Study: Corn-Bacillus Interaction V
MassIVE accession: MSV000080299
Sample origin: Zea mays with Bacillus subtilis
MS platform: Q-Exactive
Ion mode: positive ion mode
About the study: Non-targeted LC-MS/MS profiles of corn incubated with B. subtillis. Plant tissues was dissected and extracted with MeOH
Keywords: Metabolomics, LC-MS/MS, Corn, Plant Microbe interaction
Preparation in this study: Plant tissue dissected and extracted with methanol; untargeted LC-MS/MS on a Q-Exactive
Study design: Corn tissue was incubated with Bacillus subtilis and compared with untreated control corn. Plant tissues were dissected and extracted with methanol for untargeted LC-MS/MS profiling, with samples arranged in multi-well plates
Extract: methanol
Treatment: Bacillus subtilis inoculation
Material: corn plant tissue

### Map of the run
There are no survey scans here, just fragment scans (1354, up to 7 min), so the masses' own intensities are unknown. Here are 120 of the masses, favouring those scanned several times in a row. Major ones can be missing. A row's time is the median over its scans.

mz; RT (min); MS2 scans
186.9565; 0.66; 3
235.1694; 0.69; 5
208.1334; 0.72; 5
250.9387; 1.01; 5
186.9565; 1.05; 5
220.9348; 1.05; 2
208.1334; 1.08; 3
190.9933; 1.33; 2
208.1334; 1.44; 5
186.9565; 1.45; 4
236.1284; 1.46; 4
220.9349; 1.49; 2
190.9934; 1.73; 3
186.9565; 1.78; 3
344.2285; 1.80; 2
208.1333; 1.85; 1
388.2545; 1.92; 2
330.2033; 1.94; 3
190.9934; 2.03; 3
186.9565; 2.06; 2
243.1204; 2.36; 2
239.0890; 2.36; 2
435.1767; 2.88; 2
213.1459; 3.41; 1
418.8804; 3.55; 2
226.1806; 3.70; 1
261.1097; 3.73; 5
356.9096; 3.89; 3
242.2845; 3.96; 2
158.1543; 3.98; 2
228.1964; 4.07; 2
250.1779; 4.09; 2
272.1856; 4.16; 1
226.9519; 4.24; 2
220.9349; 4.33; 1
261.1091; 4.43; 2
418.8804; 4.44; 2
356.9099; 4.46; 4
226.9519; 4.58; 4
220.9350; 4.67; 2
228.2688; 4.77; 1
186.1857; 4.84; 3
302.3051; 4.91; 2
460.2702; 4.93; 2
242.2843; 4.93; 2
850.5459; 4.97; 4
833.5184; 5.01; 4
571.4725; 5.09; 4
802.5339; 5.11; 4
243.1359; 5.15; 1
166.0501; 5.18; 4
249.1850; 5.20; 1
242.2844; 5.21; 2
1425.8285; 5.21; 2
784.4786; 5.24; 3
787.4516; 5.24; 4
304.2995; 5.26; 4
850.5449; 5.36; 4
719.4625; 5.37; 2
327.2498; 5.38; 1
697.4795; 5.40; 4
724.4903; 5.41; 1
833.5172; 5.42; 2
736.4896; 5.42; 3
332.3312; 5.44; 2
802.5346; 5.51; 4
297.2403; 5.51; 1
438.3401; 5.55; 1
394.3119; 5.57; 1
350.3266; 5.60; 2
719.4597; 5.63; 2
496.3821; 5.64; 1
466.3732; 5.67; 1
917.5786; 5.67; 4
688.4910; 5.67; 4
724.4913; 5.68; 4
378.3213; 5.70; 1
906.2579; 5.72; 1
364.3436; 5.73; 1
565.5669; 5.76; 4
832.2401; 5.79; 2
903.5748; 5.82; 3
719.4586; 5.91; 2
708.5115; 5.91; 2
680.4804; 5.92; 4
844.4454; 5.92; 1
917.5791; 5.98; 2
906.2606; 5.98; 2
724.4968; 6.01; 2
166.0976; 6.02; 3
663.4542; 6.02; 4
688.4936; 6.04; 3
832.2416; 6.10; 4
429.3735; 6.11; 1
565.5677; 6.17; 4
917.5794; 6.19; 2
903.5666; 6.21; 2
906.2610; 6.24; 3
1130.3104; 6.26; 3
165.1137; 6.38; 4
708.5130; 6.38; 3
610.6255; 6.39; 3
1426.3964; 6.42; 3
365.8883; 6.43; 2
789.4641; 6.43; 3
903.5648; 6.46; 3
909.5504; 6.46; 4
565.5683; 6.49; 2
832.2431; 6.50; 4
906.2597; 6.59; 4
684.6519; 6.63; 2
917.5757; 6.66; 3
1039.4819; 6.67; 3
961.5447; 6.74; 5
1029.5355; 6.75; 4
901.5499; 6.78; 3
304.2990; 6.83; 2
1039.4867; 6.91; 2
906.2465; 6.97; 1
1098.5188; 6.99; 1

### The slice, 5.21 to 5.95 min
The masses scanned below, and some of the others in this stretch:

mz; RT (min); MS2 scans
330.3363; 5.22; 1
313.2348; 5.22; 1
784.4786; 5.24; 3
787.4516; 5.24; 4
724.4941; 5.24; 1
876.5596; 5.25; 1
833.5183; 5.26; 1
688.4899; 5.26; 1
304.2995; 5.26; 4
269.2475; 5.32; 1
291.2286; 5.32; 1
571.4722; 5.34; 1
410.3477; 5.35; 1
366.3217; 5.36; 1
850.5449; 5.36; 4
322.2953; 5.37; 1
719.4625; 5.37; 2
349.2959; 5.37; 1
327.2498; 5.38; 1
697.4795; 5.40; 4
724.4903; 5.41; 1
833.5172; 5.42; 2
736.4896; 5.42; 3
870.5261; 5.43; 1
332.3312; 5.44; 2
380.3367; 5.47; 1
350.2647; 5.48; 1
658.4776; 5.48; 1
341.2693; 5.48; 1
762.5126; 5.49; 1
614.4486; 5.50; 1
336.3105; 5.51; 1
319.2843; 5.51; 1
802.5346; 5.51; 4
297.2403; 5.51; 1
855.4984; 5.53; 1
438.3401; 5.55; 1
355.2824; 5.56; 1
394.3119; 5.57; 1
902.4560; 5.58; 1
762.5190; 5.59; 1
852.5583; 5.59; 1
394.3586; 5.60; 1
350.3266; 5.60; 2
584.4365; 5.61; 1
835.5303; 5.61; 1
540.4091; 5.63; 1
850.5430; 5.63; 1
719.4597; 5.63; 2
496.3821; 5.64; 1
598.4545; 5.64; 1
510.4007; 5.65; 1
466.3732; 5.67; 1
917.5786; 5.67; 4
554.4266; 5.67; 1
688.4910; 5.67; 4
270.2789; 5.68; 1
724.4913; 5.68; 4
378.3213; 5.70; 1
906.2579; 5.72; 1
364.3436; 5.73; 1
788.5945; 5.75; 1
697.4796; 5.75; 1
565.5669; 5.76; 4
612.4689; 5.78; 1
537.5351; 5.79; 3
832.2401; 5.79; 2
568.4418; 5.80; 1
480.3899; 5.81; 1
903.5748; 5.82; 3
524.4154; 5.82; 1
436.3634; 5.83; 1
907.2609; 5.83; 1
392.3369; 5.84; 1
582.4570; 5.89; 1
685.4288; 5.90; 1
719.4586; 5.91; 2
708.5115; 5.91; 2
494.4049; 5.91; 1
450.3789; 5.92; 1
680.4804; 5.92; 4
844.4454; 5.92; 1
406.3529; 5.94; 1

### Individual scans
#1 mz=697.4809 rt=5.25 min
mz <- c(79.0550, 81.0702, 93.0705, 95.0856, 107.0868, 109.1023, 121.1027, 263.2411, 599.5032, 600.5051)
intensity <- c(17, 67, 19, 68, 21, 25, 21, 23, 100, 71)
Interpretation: A weak lead: PA 36:4, C39H69O8P, [M+H]+. (p = 0.56).
Peak assignments: 79.0550: C6H7+ | 81.0702: C6H9+ | 93.0705: C7H9+ | 95.0856: C7H11+ | 599.5032: C39H67O4+ (H3PO4 lost)

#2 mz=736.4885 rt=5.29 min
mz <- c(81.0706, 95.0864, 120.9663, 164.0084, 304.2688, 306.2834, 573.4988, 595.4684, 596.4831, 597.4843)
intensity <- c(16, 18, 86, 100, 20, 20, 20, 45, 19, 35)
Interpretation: Likely formula C39H72NO8P ([M+Na]+, ion C39H72NNaO8P+). (p = 0.87). Likely class: Glycerophospholipids.
Peak assignments: 81.0706: C6H9+ | 95.0864: C7H11+ | 164.0084: C2H8NNaO4P+ | 573.4988: C34H70O4P+ (C5H2NNaO4 lost) | 595.4684: C37H64NaO4+ (C2H8NO4P lost)

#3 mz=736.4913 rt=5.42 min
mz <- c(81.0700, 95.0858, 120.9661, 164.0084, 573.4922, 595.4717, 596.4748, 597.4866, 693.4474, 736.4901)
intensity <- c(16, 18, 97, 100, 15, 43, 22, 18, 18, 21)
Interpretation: Ion formula C41H71NO8P+; adduct and structure open. This scan alone may not settle the call.

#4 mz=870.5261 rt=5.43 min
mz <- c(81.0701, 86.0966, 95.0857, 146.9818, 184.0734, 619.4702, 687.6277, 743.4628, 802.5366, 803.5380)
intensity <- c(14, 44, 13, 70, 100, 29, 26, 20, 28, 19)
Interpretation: Low-mass fragments fit 95.0857 C7H11+, 86.0966 C5H12N+, 81.0701 C6H9+. Formula: undetermined. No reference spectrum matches.

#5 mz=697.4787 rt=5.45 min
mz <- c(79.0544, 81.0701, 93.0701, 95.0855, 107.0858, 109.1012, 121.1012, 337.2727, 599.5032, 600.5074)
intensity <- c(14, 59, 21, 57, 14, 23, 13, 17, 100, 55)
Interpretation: A weak lead: PA 36:4, C39H69O8P, [M+H]+. (p = 0.57).
Peak assignments: 79.0544: C6H7+ | 81.0701: C6H9+ | 93.0701: C7H9+ | 95.0855: C7H11+ | 107.0858: C8H11+ | 109.1012: C8H13+ | 121.1012: C9H13+ | 337.2727: C21H37O3+ | 599.5032: C39H67O4+ (H3PO4 lost)

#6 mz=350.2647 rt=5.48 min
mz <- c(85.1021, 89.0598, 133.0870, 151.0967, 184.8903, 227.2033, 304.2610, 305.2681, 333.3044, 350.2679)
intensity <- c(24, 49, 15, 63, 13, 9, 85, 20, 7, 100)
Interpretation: Low-mass fragments fit 89.0598 C4H9O2+, 85.1021 C6H13+. Tentative formulas, best first: C16H36N3O5+ 0.13. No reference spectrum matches.

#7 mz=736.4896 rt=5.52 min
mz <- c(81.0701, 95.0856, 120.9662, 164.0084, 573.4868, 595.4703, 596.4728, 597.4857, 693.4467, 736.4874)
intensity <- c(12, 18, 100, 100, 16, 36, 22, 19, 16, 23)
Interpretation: Ion formula C41H71NO8P+; adduct and structure open. This scan alone may not settle the call.

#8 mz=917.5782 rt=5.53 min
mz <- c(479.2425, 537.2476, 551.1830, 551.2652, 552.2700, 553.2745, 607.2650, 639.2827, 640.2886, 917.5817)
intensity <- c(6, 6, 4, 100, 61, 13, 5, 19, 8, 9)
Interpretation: Best ion formula, uncertain: C56H77N4O7+. (p = 0.68).
Structure candidates for C56H76N4O7 [M+H]+, most likely first: 17% C=Cc1c(C)c2cc3nc(c4c5nc(cc6[nH]c(cc1[nH]2)c(C)c6CC)C(C)=C5C(=O)OC4(OC)C(=O)OC)C(CCC(=O)OCC=C(C)CCCC(C)CCCC(C)CCCC(C)C)C3C | 6% C=Cc1c2[nH]c(c1C)C=C1N=C(C(=C(O)C(=O)OC)C3=NC(=CC4=NC(=C2)C(C)=C4CC)C(C)=C3C(=O)OC)C(CCC(=O)OCC=C(C)CCCC(C)CCCC(C)CCCC(C)C)C1C | 77% other
Peak assignments: 551.1830: C32H27N2O7+ | 551.2652: C33H35N4O4+ | 552.2700: C30H38N3O7+ | 639.2827: C36H39N4O7+ | 917.5817: C56H77N4O7+ precursor

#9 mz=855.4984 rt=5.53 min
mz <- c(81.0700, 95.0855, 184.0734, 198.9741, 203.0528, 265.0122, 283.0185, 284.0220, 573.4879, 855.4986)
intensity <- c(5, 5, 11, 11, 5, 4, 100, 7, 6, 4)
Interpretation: A weak lead: PI 34:3, C43H77O13P, [M+Na]+. This ion alone may not settle the call. (p = 0.66).
Peak assignments: 81.0700: C6H9+ | 95.0855: C7H11+ | 203.0528: C6H12NaO6+ | 283.0185: C6H13NaO9P+ | 855.4986: C43H77NaO13P+ precursor

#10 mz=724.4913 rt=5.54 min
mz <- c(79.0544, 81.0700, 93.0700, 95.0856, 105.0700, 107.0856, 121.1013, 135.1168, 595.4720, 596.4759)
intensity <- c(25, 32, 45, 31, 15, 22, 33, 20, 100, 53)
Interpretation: Best ion formula, uncertain: C40H71NO8P+. (p = 0.86).
Peak assignments: 79.0544: C6H7+ | 81.0700: C6H9+ | 93.0700: C7H9+ | 95.0856: C7H11+ | 105.0700: C8H9+ | 107.0856: C8H11+ | 121.1013: C9H13+ | 135.1168: C10H15+

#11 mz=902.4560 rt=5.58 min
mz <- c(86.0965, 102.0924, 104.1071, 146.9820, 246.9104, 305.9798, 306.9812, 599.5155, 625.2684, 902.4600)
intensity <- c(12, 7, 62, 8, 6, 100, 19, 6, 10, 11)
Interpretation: Low-mass fragments fit 104.1071 C5H14NO+, 86.0965 C5H12N+. Formula: undetermined. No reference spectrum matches.

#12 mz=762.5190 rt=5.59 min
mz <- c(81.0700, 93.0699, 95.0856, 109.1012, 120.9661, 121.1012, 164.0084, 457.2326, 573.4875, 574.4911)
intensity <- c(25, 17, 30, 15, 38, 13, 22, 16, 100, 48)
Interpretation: Low-mass fragments fit 121.1012 C9H13+, 109.1012 C8H13+, 95.0856 C7H11+, 93.0699 C7H9+, 81.0700 C6H9+. Formula: undetermined. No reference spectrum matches.

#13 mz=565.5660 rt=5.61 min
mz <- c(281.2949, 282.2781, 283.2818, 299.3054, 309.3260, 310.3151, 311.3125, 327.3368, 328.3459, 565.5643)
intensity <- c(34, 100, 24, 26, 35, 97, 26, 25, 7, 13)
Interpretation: [M+H]+ of C36H72N2O2; probably N-[2-(hexadecanoylamino)ethyl]octadecanamide, CCCCCCCCCCCCCCCCCC(=O)NCCNC(=O)CCCCCCCCCCCCCCC or a near isomer. (p = 0.73). Likely class: Fatty Acyls.
Peak assignments: 281.2949: C18H37N2+ | 282.2781: C18H36NO+ | 299.3054: C18H39N2O+ | 309.3260: C20H41N2+ | 327.3368: C20H43N2O+ | 565.5643: C36H73N2O2+ precursor

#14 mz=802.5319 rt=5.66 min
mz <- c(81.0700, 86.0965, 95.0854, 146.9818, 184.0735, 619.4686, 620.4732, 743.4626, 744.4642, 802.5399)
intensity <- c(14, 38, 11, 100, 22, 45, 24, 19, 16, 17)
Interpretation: Probably PC 36:5, C44H78NO8P, as [M+Na]+. This scan alone may not settle the call. (p = 0.85).
Peak assignments: 81.0700: C6H9+ | 86.0965: C5H12N+ | 95.0854: C7H11+ | 146.9818: C2H5NaO4P+ | 743.4626: C41H69NaO8P+ (C3H9N lost) | 802.5399: C44H78NNaO8P+ precursor

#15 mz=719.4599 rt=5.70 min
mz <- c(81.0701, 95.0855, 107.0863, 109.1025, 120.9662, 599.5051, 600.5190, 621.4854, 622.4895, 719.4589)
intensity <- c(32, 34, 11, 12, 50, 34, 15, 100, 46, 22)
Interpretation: Best ion formula, uncertain: C39H69NaO8P+. (p = 0.55).
Peak assignments: 81.0701: C6H9+ | 95.0855: C7H11+ | 107.0863: C8H11+ | 621.4854: C39H66NaO4+ (H3PO4 lost) | 719.4589: C39H69NaO8P+ precursor

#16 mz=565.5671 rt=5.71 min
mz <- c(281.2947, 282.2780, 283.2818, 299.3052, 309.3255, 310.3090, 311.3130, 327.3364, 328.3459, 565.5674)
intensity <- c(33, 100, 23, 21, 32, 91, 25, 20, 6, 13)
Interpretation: [M+H]+ of C36H72N2O2; probably N-[2-(hexadecanoylamino)ethyl]octadecanamide, CCCCCCCCCCCCCCCCCC(=O)NCCNC(=O)CCCCCCCCCCCCCCC or a near isomer. (p = 0.73). Likely class: Fatty Acyls.
Peak assignments: 281.2947: C18H37N2+ | 282.2780: C18H36NO+ | 299.3052: C18H39N2O+ | 309.3255: C20H41N2+ | 310.3090: C20H40NO+ | 327.3364: C20H43N2O+ | 565.5674: C36H73N2O2+ precursor

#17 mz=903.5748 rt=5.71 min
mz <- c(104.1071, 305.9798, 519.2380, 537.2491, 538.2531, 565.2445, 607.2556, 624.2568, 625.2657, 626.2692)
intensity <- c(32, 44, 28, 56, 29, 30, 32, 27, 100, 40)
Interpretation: Low-mass fragments fit 104.1071 C5H14NO+. Formula: undetermined. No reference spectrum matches.

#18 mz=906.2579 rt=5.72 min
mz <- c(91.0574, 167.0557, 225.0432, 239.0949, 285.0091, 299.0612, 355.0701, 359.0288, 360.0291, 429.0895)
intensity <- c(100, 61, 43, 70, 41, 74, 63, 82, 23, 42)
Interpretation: Likely siloxane background ion. (p = 0.95)

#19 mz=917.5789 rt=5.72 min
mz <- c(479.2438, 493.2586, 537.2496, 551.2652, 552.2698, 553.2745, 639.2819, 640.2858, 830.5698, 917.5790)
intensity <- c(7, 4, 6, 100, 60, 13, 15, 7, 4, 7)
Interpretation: Best ion formula, uncertain: C56H77N4O7+. (p = 0.68).
Structure candidates for C56H76N4O7 [M+H]+, most likely first: 17% C=Cc1c(C)c2cc3nc(c4c5nc(cc6[nH]c(cc1[nH]2)c(C)c6CC)C(C)=C5C(=O)OC4(OC)C(=O)OC)C(CCC(=O)OCC=C(C)CCCC(C)CCCC(C)CCCC(C)C)C3C | 6% C=Cc1c2[nH]c(c1C)C=C1N=C(C(=C(O)C(=O)OC)C3=NC(=CC4=NC(=C2)C(C)=C4CC)C(C)=C3C(=O)OC)C(CCC(=O)OCC=C(C)CCCC(C)CCCC(C)CCCC(C)C)C1C | 77% other
Peak assignments: 537.2496: C32H33N4O4+ | 551.2652: C33H35N4O4+ | 552.2698: C30H38N3O7+ | 639.2819: C36H39N4O7+ | 917.5790: C56H77N4O7+ precursor

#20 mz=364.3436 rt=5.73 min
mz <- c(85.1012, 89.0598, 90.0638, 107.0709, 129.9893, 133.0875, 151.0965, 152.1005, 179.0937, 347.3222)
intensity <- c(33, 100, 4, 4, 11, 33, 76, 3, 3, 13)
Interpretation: [M+NH4]+ of C20H42O4; a weak lead is 2-[2-(2-tetradecoxyethoxy)ethoxy]ethanol, CCCCCCCCCCCCCCOCCOCCOCCO or something close to it. (p = 0.61). Likely class: Organooxygen compounds.
Peak assignments: 85.1012: C6H13+ | 151.0965: C6H15O4+

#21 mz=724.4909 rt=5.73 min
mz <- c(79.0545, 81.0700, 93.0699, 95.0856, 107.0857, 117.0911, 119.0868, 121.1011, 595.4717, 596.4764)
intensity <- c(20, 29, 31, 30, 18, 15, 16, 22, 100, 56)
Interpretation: Best ion formula, uncertain: C40H71NO8P+. (p = 0.86).
Peak assignments: 79.0545: C6H7+ | 81.0700: C6H9+ | 93.0699: C7H9+ | 95.0856: C7H11+ | 107.0857: C8H11+ | 117.0911: C6H13O2+ | 121.1011: C9H13+

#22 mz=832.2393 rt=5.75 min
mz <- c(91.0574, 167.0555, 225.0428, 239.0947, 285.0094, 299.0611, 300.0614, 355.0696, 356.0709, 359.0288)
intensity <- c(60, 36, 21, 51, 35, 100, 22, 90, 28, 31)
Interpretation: Likely siloxane background ion. (p = 0.95)

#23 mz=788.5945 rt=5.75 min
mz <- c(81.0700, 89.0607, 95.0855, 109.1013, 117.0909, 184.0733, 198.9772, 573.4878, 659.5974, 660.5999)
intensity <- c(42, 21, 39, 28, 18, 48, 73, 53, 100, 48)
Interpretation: Low-mass fragments fit 109.1013 C8H13+, 95.0855 C7H11+, 89.0607 C4H9O2+, 81.0700 C6H9+. Formula: undetermined. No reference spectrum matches.

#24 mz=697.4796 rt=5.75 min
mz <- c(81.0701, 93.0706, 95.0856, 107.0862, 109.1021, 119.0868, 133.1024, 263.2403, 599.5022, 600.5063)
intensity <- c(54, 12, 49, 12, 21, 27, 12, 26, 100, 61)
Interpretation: A weak lead: PA 36:4, C39H69O8P, [M+H]+. (p = 0.56).
Peak assignments: 81.0701: C6H9+ | 93.0706: C7H9+ | 95.0856: C7H11+ | 107.0862: C8H11+ | 109.1021: C8H13+ | 599.5022: C39H67O4+ (H3PO4 lost)

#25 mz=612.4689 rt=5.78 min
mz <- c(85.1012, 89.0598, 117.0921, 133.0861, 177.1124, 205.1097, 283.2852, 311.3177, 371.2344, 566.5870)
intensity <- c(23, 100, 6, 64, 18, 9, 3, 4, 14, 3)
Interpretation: Likely formula C31H62O10 ([M+NH4]+, ion C31H66NO10+). (p = 0.81).
Peak assignments: 85.1012: C6H13+ | 89.0598: C4H9O2+ | 133.0861: C6H13O3+ | 177.1124: C8H17O4+

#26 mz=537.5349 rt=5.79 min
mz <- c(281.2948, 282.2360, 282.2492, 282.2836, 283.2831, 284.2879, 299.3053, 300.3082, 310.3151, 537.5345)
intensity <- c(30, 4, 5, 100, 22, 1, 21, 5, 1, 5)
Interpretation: Ion formula C34H69N2O2+; adduct and structure open. This scan alone may not settle the call. Some main peaks are unassigned, so the spectrum may be mixed.

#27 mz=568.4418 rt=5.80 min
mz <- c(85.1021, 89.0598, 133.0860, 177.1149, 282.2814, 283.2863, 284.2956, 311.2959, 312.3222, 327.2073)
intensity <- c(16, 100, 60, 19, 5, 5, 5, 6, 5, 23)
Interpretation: Best ion formula, uncertain: C29H62NO9+. (p = 0.68).
Peak assignments: 85.1021: C6H13+ | 89.0598: C4H9O2+ | 133.0860: C6H13O3+ | 177.1149: C11H15NO+• | 284.2956: C18H38NO+ | 311.2959: C20H39O2+

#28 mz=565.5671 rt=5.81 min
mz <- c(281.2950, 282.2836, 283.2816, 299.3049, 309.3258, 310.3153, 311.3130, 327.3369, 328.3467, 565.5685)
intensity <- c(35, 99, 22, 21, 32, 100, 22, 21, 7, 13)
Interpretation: Ion formula C36H73N2O2+; adduct and structure open. This scan alone may not settle the call. Some main peaks are unassigned, so the spectrum may be mixed.

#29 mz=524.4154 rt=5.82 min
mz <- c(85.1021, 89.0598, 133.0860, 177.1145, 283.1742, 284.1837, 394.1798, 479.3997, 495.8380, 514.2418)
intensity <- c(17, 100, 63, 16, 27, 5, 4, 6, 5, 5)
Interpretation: Likely formula C27H54O8 ([M+NH4]+, ion C27H58NO8+). (p = 0.74).
Peak assignments: 85.1021: C6H13+ | 283.1742: C12H27O7+

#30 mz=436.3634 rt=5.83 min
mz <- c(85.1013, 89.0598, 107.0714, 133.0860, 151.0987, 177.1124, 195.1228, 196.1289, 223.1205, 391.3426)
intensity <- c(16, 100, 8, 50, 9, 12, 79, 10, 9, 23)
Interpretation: Likely formula C23H46O6 ([M+NH4]+, ion C23H50NO6+). (p = 0.81). Likely class: Carboxylic acids and derivatives.
Structure candidates for C23H46O6 [M+NH4]+, most likely first: 14% CCCCCCCCCCCCCCOCCOCCOCCOCCOC=O (in silico) | 86% other
Peak assignments: 85.1013: C6H13+ | 195.1228: C8H19O5+ | 391.3426: C22H47O5+ (CH3NO lost)

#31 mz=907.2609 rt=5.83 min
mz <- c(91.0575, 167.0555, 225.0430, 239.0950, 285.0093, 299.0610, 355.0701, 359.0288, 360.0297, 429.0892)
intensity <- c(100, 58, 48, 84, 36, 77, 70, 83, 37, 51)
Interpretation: Likely siloxane background ion. (p = 0.95)

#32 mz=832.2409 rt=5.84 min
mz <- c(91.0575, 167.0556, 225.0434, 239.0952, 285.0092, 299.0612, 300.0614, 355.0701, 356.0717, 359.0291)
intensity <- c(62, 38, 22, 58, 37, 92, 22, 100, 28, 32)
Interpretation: Likely siloxane background ion. (p = 0.95)

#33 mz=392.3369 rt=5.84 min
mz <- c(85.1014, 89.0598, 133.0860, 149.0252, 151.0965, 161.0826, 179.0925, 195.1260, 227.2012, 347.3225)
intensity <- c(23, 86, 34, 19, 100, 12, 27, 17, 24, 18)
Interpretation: Best ion formula, uncertain: C21H46NO5+. (p = 0.67).
Structure candidates for C21H42O5 [M+NH4]+, most likely first: 16% CCCCCCCCCCCCCCOCCOCCOCCOC=O (in silico) | 84% other
Peak assignments: 85.1014: C6H13+ | 151.0965: C6H15O4+ | 179.0925: C7H15O5+

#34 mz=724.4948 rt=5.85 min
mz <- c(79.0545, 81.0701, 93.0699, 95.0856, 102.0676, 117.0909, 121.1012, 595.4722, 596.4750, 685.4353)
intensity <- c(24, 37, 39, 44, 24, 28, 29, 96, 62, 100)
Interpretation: Low-mass fragments fit 121.1012 C9H13+, 95.0856 C7H11+, 93.0699 C7H9+, 81.0701 C6H9+, 79.0545 C6H7+. Formula: undetermined. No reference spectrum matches.

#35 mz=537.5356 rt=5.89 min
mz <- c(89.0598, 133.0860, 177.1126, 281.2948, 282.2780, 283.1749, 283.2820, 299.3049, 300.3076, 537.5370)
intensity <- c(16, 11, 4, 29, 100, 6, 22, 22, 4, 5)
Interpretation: [M+H]+ of C34H68N2O2; a weak lead is N-[2-(hexadecanoylamino)ethyl]hexadecanamide, CCCCCCCCCCCCCCCC(=O)NCCNC(=O)CCCCCCCCCCCCCCC or something close to it. (p = 0.67). Likely class: Fatty Acyls.
Peak assignments: 281.2948: C18H37N2+ | 282.2780: C18H36NO+ | 299.3049: C18H39N2O+ | 537.5370: C34H69N2O2+ precursor

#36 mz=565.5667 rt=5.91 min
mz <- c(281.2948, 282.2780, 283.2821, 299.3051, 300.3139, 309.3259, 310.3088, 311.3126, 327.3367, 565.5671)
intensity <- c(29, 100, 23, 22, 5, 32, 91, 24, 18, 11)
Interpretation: [M+H]+ of C36H72N2O2; probably N-[2-(hexadecanoylamino)ethyl]octadecanamide, CCCCCCCCCCCCCCCCCC(=O)NCCNC(=O)CCCCCCCCCCCCCCC or a near isomer. (p = 0.73).
Peak assignments: 281.2948: C18H37N2+ | 282.2780: C18H36NO+ | 299.3051: C18H39N2O+ | 309.3259: C20H41N2+ | 310.3088: C20H40NO+ | 327.3367: C20H43N2O+ | 565.5671: C36H73N2O2+ precursor

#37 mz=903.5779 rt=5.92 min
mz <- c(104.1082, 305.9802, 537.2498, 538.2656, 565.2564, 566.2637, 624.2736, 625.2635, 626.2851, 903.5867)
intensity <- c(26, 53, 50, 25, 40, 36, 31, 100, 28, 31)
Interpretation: Formula: undetermined. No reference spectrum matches.

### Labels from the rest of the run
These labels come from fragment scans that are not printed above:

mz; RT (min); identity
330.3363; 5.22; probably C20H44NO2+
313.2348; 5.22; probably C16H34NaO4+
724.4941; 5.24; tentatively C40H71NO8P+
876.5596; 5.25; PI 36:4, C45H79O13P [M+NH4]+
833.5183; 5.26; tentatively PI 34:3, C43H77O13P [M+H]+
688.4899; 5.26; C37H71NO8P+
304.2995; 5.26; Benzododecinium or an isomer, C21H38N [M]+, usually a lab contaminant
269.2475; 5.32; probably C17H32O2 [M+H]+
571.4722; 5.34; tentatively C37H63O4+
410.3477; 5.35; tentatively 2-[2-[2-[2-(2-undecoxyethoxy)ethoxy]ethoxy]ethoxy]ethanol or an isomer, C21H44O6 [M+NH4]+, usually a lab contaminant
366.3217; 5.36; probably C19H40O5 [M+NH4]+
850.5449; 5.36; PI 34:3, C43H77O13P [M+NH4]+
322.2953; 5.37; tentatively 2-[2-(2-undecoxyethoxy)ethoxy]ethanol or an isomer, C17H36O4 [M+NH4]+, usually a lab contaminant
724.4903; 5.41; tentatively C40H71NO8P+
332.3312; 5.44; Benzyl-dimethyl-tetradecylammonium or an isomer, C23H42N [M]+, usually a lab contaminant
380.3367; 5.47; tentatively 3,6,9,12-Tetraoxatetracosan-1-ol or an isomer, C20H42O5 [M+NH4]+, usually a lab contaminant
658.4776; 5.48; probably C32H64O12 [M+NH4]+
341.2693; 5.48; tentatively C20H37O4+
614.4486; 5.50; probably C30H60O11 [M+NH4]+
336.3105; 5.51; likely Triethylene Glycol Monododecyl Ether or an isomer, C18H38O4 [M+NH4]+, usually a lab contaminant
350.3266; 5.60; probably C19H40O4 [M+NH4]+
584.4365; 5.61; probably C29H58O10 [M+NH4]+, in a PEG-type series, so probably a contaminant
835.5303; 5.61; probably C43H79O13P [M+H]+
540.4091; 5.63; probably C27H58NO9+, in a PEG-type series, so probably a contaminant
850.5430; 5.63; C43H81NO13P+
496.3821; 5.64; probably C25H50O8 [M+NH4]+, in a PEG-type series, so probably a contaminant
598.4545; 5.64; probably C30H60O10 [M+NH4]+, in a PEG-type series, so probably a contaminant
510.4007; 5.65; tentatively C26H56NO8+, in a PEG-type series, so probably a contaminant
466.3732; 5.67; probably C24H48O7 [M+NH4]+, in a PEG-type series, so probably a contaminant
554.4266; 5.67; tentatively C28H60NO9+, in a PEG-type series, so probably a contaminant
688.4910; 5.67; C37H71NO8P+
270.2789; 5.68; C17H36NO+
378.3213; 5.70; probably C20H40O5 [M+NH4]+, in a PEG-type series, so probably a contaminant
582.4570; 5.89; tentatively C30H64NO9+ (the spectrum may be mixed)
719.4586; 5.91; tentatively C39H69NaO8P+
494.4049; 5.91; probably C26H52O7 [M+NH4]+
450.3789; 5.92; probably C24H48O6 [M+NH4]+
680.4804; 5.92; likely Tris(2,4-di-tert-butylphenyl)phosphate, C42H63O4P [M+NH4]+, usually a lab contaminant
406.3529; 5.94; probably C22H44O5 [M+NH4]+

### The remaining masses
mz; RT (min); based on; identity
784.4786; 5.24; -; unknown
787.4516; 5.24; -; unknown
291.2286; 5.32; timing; probably [M+Na]+ of the molecule that gives 269.2475 (C17H32O2)
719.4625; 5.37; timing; probably [M+Na]+ of the molecule that gives 697.4795 (tentatively PA 36:4)
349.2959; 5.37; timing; probably [M+H]+ of the molecule that gives 366.3217 (C19H40O5)
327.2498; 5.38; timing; probably [M+Na]+ of the molecule that gives 322.2953 (tentatively 2-[2-(2-undecoxyethoxy)ethoxy]ethanol or an isomer), usually a lab contaminant
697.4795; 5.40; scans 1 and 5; tentatively PA 36:4, C39H69O8P [M+H]+
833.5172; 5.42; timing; probably [M+H]+ of the molecule that gives 850.5449 (PI 34:3)
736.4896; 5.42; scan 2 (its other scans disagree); probably C39H72NO8P [M+Na]+
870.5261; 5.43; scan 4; unknown
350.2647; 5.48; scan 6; unknown
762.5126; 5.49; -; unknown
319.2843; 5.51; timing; probably [M+H]+ of the molecule that gives 336.3105 (likely Triethylene Glycol Monododecyl Ether or an isomer), usually a lab contaminant
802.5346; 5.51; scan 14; likely PC 36:5, C44H78NO8P [M+Na]+
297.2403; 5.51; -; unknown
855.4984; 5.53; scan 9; tentatively PI 34:3, C43H77O13P [M+Na]+
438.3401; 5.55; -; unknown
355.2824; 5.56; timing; probably [M+Na]+ of the molecule that gives 350.3266 (C19H40O4)
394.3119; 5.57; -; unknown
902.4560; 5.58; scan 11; unknown
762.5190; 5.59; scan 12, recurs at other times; unknown (perhaps background, or a peak's tail)
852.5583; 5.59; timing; probably [M+NH4]+ of the molecule that gives 835.5303 (C43H79O13P)
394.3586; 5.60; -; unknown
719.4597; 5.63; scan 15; tentatively C39H69NaO8P+
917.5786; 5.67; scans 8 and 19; tentatively C56H77N4O7+
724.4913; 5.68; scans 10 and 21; tentatively C40H71NO8P+
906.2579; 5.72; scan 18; probably a siloxane background ion
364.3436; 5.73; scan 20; tentatively 2-[2-(2-tetradecoxyethoxy)ethoxy]ethanol or an isomer, C20H42O4 [M+NH4]+, usually a lab contaminant
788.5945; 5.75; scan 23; unknown
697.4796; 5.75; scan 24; tentatively PA 36:4, C39H69O8P [M+H]+
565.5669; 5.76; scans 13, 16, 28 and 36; likely N-[2-(hexadecanoylamino)ethyl]octadecanamide or an isomer, C36H72N2O2 [M+H]+, usually a lab contaminant
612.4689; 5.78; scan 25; probably C31H62O10 [M+NH4]+, in a PEG-type series, so probably a contaminant
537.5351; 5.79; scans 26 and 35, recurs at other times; tentatively N-[2-(hexadecanoylamino)ethyl]hexadecanamide or an isomer, C34H68N2O2 [M+H]+, usually a lab contaminant (perhaps background, or a peak's tail)
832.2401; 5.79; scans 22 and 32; probably a siloxane background ion
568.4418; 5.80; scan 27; tentatively C29H62NO9+, in a PEG-type series, so probably a contaminant
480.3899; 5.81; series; probably a PEG-type polymer or detergent, one of a series with steps of C2H4O
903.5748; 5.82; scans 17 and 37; unknown
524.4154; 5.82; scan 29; probably C27H54O8 [M+NH4]+, in a PEG-type series, so probably a contaminant
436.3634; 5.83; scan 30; probably C23H46O6 [M+NH4]+, in a PEG-type series, so probably a contaminant
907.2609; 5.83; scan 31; probably a siloxane background ion
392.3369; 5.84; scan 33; tentatively C21H46NO5+, in a PEG-type series, so probably a contaminant
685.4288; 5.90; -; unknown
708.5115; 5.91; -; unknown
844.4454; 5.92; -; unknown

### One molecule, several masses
- At 5.32 min, 2 masses probably come from one molecule, C17H32O2: 269.2475 [M+H]+ and 291.2286 [M+Na]+.
- At 5.36 min, 2 masses probably come from one molecule, C19H40O5: 366.3217 [M+NH4]+ and 349.2959 [M+H]+.
- At 5.36 min, 2 masses probably come from one molecule, PI 34:3 (C43H77O13P): 850.5449 [M+NH4]+ and 833.5172 [M+H]+.
- At 5.37 min, 2 masses probably come from one molecule, tentatively 2-[2-(2-undecoxyethoxy)ethoxy]ethanol or an isomer (C17H36O4), usually a lab contaminant: 322.2953 [M+NH4]+ and 327.2498 [M+Na]+.
- At 5.40 min, 2 masses probably come from one molecule, tentatively PA 36:4 (C39H69O8P): 697.4795 [M+H]+ and 719.4625 [M+Na]+.
- At 5.51 min, 2 masses probably come from one molecule, likely Triethylene Glycol Monododecyl Ether or an isomer (C18H38O4), usually a lab contaminant: 336.3105 [M+NH4]+ and 319.2843 [M+H]+.
- At 5.60 min, 2 masses probably come from one molecule, C19H40O4: 350.3266 [M+NH4]+ and 355.2824 [M+Na]+.
- At 5.61 min, 2 masses probably come from one molecule, C43H79O13P: 835.5303 [M+H]+ and 852.5583 [M+NH4]+.